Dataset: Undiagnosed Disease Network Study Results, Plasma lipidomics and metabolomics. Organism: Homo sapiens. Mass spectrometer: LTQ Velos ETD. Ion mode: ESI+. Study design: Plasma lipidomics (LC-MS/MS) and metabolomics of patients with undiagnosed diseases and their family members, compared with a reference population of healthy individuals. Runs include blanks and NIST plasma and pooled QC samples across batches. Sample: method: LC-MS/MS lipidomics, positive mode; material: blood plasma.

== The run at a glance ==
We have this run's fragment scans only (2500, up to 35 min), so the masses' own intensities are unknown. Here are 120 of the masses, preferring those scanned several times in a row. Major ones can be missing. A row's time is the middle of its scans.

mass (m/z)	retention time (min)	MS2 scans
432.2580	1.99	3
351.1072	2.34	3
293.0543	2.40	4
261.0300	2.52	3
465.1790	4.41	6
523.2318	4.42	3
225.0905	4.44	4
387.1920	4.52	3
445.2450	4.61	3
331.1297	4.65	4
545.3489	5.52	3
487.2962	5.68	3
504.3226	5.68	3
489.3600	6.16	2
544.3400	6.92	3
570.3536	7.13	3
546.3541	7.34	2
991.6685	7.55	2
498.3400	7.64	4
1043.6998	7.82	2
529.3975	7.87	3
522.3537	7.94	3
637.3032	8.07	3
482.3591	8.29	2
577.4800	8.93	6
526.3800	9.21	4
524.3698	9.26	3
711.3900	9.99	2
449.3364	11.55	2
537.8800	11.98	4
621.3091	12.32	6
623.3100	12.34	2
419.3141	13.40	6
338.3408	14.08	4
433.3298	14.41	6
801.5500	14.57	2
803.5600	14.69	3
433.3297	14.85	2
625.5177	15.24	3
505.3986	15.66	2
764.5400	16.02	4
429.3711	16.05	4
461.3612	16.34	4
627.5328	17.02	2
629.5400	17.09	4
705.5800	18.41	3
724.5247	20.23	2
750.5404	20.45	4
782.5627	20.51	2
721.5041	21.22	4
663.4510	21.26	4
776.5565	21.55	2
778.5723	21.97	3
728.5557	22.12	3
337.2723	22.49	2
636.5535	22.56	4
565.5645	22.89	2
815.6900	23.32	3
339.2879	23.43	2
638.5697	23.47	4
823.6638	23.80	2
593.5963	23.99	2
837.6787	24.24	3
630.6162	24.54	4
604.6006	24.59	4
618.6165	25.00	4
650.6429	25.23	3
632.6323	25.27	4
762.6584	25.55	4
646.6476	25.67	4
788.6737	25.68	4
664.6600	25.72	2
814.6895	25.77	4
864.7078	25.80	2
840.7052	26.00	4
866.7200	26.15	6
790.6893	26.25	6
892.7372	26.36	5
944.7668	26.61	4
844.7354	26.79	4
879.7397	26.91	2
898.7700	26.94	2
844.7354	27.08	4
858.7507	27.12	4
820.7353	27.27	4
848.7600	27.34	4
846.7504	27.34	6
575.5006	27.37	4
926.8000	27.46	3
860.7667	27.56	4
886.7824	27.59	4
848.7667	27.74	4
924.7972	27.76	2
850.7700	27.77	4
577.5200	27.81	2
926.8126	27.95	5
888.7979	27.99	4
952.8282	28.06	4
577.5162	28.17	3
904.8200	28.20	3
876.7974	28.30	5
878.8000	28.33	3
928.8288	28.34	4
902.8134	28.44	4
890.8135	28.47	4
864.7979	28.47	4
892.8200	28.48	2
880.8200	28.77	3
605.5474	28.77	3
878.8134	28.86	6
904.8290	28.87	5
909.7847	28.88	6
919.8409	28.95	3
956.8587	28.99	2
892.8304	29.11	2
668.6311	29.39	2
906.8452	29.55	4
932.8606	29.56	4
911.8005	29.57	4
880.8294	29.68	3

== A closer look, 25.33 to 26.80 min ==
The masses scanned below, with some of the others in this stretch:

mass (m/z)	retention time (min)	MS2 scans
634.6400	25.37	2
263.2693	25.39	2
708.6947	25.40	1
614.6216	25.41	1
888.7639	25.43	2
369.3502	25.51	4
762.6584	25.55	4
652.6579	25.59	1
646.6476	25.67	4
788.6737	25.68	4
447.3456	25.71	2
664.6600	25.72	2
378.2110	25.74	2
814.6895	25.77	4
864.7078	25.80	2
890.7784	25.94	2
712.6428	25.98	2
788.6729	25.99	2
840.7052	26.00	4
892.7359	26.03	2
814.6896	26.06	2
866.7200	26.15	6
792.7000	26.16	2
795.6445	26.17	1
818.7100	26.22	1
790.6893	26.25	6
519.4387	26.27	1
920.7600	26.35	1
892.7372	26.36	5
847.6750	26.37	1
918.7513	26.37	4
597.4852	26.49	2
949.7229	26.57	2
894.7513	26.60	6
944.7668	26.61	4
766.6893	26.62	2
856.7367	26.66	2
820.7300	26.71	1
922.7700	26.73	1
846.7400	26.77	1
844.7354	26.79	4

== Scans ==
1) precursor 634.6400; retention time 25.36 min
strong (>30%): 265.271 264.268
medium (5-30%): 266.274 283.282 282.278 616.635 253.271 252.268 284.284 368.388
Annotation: Ion formula probably C42H82NO2+. The selected precursor is its M+2 isotope peak.

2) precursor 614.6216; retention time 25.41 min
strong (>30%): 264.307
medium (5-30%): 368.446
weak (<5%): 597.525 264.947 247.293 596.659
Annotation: Ion formula probably C42H80NO+. This ion alone may not settle the call. Much of the strong signal is not assigned to this ion.

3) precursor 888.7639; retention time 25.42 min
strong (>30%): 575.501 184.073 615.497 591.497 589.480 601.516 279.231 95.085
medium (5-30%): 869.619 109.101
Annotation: Low-mass fragments fit 109.101 C8H13+, 95.085 C7H11+. No formula scored well. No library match.

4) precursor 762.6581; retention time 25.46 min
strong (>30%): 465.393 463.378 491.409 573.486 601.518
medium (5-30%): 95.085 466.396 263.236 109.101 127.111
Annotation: triacylglycerol; TG 44:3; C47H84O6; [M+NH4]+. Sum composition; the individual chains are not resolved.
Peaks:
- 601.518: C39H69O4+ loss of C8H19NO2
- 573.486: C37H65O4+ loss of C10H23NO2
- 491.409: C31H55O4+
- 465.393: C29H53O4+
- 463.378: C29H51O4+
- 263.236: C18H31O+
- 127.111: C8H15O+
- 109.101: C8H13+
- 95.085: C7H11+

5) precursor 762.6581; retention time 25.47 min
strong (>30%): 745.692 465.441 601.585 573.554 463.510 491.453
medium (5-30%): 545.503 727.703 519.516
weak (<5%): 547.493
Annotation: Composition C47H88NO6+; not identified further. This scan alone may not settle the call.

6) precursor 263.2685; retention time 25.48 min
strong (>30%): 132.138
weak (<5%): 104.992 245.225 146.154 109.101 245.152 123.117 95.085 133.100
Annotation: Ion formula probably C14H35N2O2+. (p = 0.74).
Peaks:
- 132.138: C7H18NO+ loss of C7H17NO

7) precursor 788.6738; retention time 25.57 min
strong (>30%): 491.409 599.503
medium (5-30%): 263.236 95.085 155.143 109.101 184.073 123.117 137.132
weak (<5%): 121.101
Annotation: triacylglycerol; TG 46:4; C49H86O6; [M+NH4]+. Sum composition; the individual chains are not resolved.
Peaks:
- 599.503: C39H67O4+ loss of C10H23NO2
- 491.409: C31H55O4+
- 263.236: C18H31O+
- 155.143: C10H19O+
- 137.132: C10H17+
- 123.117: C9H15+
- 121.101: C9H13+
- 109.101: C8H13+
- 95.085: C7H11+

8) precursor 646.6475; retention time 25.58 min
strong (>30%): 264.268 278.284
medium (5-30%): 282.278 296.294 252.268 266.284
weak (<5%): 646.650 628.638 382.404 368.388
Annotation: Level 3: Cer 43:1;O2 | C43H85NO3 | [M+H-H2O]+.
Peaks:
- 646.650: C43H84NO2+ (precursor)
- 296.294: C19H38NO+
- 282.278: C18H36NO+
- 278.284: C19H36N+
- 266.284: C18H36N+
- 264.268: C18H34N+
- 252.268: C17H34N+

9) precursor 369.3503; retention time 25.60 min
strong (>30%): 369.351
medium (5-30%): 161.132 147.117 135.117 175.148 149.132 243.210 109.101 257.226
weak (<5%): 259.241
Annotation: Composition C27H45+; not identified further. (p = 1.00). Likely class: Steroids and steroid derivatives. Possibly formed in the source.
Peaks:
- 369.351: C27H45+ (precursor)
- 259.241: C19H31+ loss of C8H14
- 257.226: C19H29+ loss of C8H16
- 243.210: C18H27+ loss of C9H18
- 175.148: C13H19+ loss of C14H26
- 161.132: C12H17+
- 149.132: C11H17+
- 147.117: C11H15+
- 135.117: C10H15+
- 109.101: C8H13+

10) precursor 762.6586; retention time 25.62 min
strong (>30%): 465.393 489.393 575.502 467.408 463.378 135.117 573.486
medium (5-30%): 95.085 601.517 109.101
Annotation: Lipid: TG 44:3 (C47H84O6, [M+NH4]+).
Peaks:
- 601.517: C39H69O4+ loss of C8H19NO2
- 575.502: C37H67O4+ loss of C10H21NO2
- 573.486: C37H65O4+ loss of C10H23NO2
- 489.393: C31H53O4+
- 467.408: C29H55O4+
- 465.393: C29H53O4+
- 463.378: C29H51O4+
- 135.117: C10H15+
- 109.101: C8H13+
- 95.085: C7H11+

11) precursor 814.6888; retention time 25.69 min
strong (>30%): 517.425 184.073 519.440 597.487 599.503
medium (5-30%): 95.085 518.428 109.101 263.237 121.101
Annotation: Level 3: TG 48:5 | C51H88O6 | [M+NH4]+. Sum composition; the individual chains are not resolved.
Peaks:
- 599.503: C39H67O4+
- 597.487: C39H65O4+
- 519.440: C33H59O4+
- 517.425: C33H57O4+
- 263.237: C18H31O+
- 121.101: C9H13+
- 109.101: C8H13+
- 95.085: C7H11+

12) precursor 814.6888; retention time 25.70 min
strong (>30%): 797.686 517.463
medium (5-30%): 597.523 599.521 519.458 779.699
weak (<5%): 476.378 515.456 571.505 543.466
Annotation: Ion formula probably C51H92NO6+. (p = 0.76).
Peaks:
- 797.686: C51H91NO5+•
- 599.521: C36H71O6+
- 597.523: C40H69O3+
- 519.458: C30H63O6+
- 517.463: C34H61O3+

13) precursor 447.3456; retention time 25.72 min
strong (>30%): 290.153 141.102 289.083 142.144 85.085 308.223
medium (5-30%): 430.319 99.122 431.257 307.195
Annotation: Ion formula probably C28H47O4+. This scan alone may not settle the call. Much of the strong signal is not assigned to this ion.

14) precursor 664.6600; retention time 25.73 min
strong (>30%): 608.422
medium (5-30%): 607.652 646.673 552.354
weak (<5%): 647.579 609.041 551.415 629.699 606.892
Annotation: Ion formula probably C43H86NO3+. This scan alone may not settle the call. Much of the strong signal is not assigned to this ion.

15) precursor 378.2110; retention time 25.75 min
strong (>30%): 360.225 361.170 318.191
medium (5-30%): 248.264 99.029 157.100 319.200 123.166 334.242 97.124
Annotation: Mass differences fit C2H4O2 to 318.191. Low-mass fragments fit 157.100 C12H13+. No formula scored well. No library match.

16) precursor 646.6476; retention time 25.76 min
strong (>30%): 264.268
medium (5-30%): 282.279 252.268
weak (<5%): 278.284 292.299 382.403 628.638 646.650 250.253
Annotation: The fragments point to ceramide: Cer 18:1;O2/25:0, C43H85NO3, [M+H-H2O]+. Double-bond positions are not determined.
Peaks:
- 646.650: C43H84NO2+ (precursor)
- 282.279: C18H36NO+
- 264.268: C18H34N+
- 252.268: C17H34N+

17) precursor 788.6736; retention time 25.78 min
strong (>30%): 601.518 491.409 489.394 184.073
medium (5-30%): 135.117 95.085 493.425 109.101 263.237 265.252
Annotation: triacylglycerol; TG 46:4; C49H86O6; [M+NH4]+.
Peaks:
- 601.518: C39H69O4+ loss of C10H21NO2
- 493.425: C31H57O4+
- 491.409: C31H55O4+
- 489.394: C31H53O4+
- 265.252: C18H33O+
- 263.237: C18H31O+
- 135.117: C10H15+
- 109.101: C8H13+
- 95.085: C7H11+

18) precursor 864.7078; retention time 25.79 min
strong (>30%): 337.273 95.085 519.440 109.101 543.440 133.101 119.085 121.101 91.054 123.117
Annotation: Lipid: TG 52:8 (C55H90O6, [M+NH4]+). Only the total of carbons and double bonds is known.
Peaks:
- 543.440: C35H59O4+
- 519.440: C33H59O4+
- 337.273: C21H37O3+
- 133.101: C10H13+
- 123.117: C9H15+
- 121.101: C9H13+
- 119.085: C9H11+
- 109.101: C8H13+
- 95.085: C7H11+
- 91.054: C7H7+

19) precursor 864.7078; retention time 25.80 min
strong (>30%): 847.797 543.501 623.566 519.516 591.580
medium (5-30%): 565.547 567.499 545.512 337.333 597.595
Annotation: Composition C55H94NO6+; not identified further. This scan alone may not settle the call.

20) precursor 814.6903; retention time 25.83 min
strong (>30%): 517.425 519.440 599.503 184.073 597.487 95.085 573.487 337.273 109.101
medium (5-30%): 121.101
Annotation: Level 3: TG 48:5 | C51H88O6 | [M+NH4]+. Sum composition; the individual chains are not resolved.
Peaks:
- 599.503: C39H67O4+
- 597.487: C39H65O4+
- 573.487: C37H65O4+
- 519.440: C33H59O4+
- 517.425: C33H57O4+
- 337.273: C21H37O3+
- 121.101: C9H13+
- 109.101: C8H13+
- 95.085: C7H11+

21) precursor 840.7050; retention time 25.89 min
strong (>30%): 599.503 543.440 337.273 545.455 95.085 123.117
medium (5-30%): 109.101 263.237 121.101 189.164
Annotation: Lipid: TG 50:6 (C53H90O6, [M+NH4]+).
Peaks:
- 599.503: C39H67O4+
- 545.455: C35H61O4+
- 543.440: C35H59O4+
- 337.273: C21H37O3+
- 263.237: C18H31O+
- 189.164: C14H21+
- 123.117: C9H15+
- 121.101: C9H13+
- 109.101: C8H13+
- 95.085: C7H11+

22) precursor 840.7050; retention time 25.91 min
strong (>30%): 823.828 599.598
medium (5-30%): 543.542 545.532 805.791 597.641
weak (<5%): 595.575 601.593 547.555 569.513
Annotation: Ion formula probably C53H94NO6+. This scan alone may not settle the call.

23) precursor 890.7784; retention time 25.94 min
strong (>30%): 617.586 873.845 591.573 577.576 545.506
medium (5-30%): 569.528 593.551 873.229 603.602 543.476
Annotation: Ion formula probably C55H104NO7+. (p = 0.90). Likely class: Glycerolipids. This scan alone may not settle the call.
Peaks:
- 617.586: C41H77O3+
- 593.551: C38H73O4+
- 569.528: C39H69O2+
- 543.476: C36H63O3+

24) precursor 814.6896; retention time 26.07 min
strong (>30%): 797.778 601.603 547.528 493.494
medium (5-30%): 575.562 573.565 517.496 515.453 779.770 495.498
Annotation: Ion formula probably C51H92NO6+. This scan alone may not settle the call.

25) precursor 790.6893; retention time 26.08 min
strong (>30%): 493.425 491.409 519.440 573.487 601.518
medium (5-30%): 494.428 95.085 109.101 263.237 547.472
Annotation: triacylglycerol; TG 46:3; C49H88O6; [M+NH4]+.
Peaks:
- 601.518: C39H69O4+ loss of C10H23NO2
- 573.487: C37H65O4+
- 547.472: C35H63O4+
- 519.440: C33H59O4+
- 493.425: C31H57O4+
- 491.409: C31H55O4+
- 263.237: C18H31O+
- 109.101: C8H13+
- 95.085: C7H11+

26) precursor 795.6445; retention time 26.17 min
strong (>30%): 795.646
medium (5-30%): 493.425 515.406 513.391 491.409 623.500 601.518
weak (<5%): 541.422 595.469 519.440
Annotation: Elutes with scan 25, and together they fit one molecule, C49H88O6, as [M+NH4]+ there and [M+Na]+ here. The ion is then C49H88NaO6+.
Peaks:
- 795.646: C49H88NaO6+ (precursor)
- 623.500: C39H68NaO4+ loss of C10H20O2
- 595.469: C37H64NaO4+
- 519.440: C33H59O4+
- 493.425: C31H57O4+
- 491.409: C31H55O4+

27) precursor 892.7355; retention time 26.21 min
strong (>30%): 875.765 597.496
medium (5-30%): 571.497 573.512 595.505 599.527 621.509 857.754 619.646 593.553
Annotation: Ion formula probably C57H98NO6+. This scan alone may not settle the call. (p = 0.78).
Peaks:
- 621.509: C38H69O6+
- 599.527: C39H69NO3+•
- 595.505: C40H67O3+
- 573.512: C37H67NO3+•
- 571.497: C37H65NO3+•

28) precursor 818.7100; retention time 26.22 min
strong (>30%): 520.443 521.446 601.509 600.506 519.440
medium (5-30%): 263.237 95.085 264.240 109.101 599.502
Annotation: Ion formula probably C51H94NO6+. The selected precursor is its M+2 isotope peak.

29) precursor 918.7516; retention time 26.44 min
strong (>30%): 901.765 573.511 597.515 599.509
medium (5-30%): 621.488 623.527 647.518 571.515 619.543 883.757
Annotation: Ion formula probably C59H100NO6+.

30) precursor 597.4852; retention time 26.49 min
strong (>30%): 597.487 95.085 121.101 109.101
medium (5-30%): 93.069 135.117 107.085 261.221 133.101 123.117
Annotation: C39H65O4+; most likely C39H66O5 as [M+H-H2O]+. No structure assigned. (p = 0.88). Likely class: Glycerolipids.
Peaks:
- 597.487: C39H65O4+ (precursor)
- 261.221: C18H29O+
- 135.117: C10H15+
- 133.101: C10H13+
- 123.117: C9H15+
- 121.101: C9H13+
- 109.101: C8H13+
- 107.085: C8H11+
- 95.085: C7H11+
- 93.069: C7H9+

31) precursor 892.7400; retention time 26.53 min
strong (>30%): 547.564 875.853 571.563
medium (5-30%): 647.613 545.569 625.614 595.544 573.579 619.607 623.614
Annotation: Ion formula probably C57H98NO6+. This scan alone may not settle the call.

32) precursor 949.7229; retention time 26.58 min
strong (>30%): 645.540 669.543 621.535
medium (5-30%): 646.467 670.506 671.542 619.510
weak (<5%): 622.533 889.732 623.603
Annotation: Ion formula probably C61H98NaO6+.
Peaks:
- 619.510: C42H67O3+

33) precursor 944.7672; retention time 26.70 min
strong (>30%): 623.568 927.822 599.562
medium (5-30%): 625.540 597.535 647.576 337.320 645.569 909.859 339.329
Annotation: Ion formula probably C61H102NO6+. This scan alone may not settle the call.

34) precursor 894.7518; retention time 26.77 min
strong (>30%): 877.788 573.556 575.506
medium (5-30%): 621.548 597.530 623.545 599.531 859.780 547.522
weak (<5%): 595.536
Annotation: Composition C57H100NO6+; not identified further.

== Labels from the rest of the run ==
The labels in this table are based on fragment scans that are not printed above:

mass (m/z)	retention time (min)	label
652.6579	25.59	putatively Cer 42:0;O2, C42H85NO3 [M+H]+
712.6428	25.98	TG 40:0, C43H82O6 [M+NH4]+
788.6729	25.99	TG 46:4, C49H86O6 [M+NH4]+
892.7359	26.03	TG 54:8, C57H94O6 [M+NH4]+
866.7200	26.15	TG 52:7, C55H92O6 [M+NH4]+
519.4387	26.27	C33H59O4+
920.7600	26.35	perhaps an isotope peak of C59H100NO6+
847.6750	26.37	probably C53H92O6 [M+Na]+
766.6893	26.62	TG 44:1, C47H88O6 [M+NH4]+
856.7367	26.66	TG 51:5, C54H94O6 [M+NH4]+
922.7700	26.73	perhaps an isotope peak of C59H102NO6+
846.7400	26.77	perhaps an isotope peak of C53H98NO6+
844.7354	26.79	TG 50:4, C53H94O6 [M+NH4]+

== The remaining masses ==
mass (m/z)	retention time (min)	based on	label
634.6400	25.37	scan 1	perhaps an isotope peak of C42H82NO2+
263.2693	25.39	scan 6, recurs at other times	tentatively C14H35N2O2+ (perhaps background, or a peak's tail)
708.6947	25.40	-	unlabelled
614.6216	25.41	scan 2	tentatively C42H80NO+ (the spectrum may be mixed)
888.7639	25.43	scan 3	unlabelled
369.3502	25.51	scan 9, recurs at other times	C27H45+ (perhaps background, or a peak's tail)
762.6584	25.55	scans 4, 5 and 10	TG 44:3, C47H84O6 [M+NH4]+
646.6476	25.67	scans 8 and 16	Cer 43:1;O2, C43H85NO3 [M+H-H2O]+
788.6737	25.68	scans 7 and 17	TG 46:4, C49H86O6 [M+NH4]+
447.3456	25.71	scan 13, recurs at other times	tentatively C28H47O4+ (the spectrum may be mixed) (perhaps background, or a peak's tail)
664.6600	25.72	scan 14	tentatively C43H86NO3+ (the spectrum may be mixed)
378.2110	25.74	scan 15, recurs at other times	unlabelled (perhaps background, or a peak's tail)
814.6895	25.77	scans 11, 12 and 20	TG 48:5, C51H88O6 [M+NH4]+
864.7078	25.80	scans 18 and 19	TG 52:8, C55H90O6 [M+NH4]+
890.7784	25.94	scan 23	tentatively C55H104NO7+
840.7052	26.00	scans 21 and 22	TG 50:6, C53H90O6 [M+NH4]+
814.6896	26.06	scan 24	tentatively C51H92NO6+
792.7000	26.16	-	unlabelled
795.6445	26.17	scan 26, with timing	probably [M+Na]+ of the molecule that gives 790.6893 (TG 46:3)
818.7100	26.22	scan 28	perhaps an isotope peak of C51H94NO6+
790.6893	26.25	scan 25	TG 46:3, C49H88O6 [M+NH4]+
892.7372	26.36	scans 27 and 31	tentatively C57H98NO6+
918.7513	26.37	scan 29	tentatively C59H100NO6+
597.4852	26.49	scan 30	probably C39H66O5 [M+H-H2O]+
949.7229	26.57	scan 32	tentatively C61H98NaO6+
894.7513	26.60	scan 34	probably C57H100NO6+
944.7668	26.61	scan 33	tentatively C61H102NO6+
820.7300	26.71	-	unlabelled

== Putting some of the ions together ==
- At 26.25 min, 2 masses probably come from one molecule, TG 46:3 (C49H88O6): 790.6893 [M+NH4]+ and 795.6445 [M+Na]+.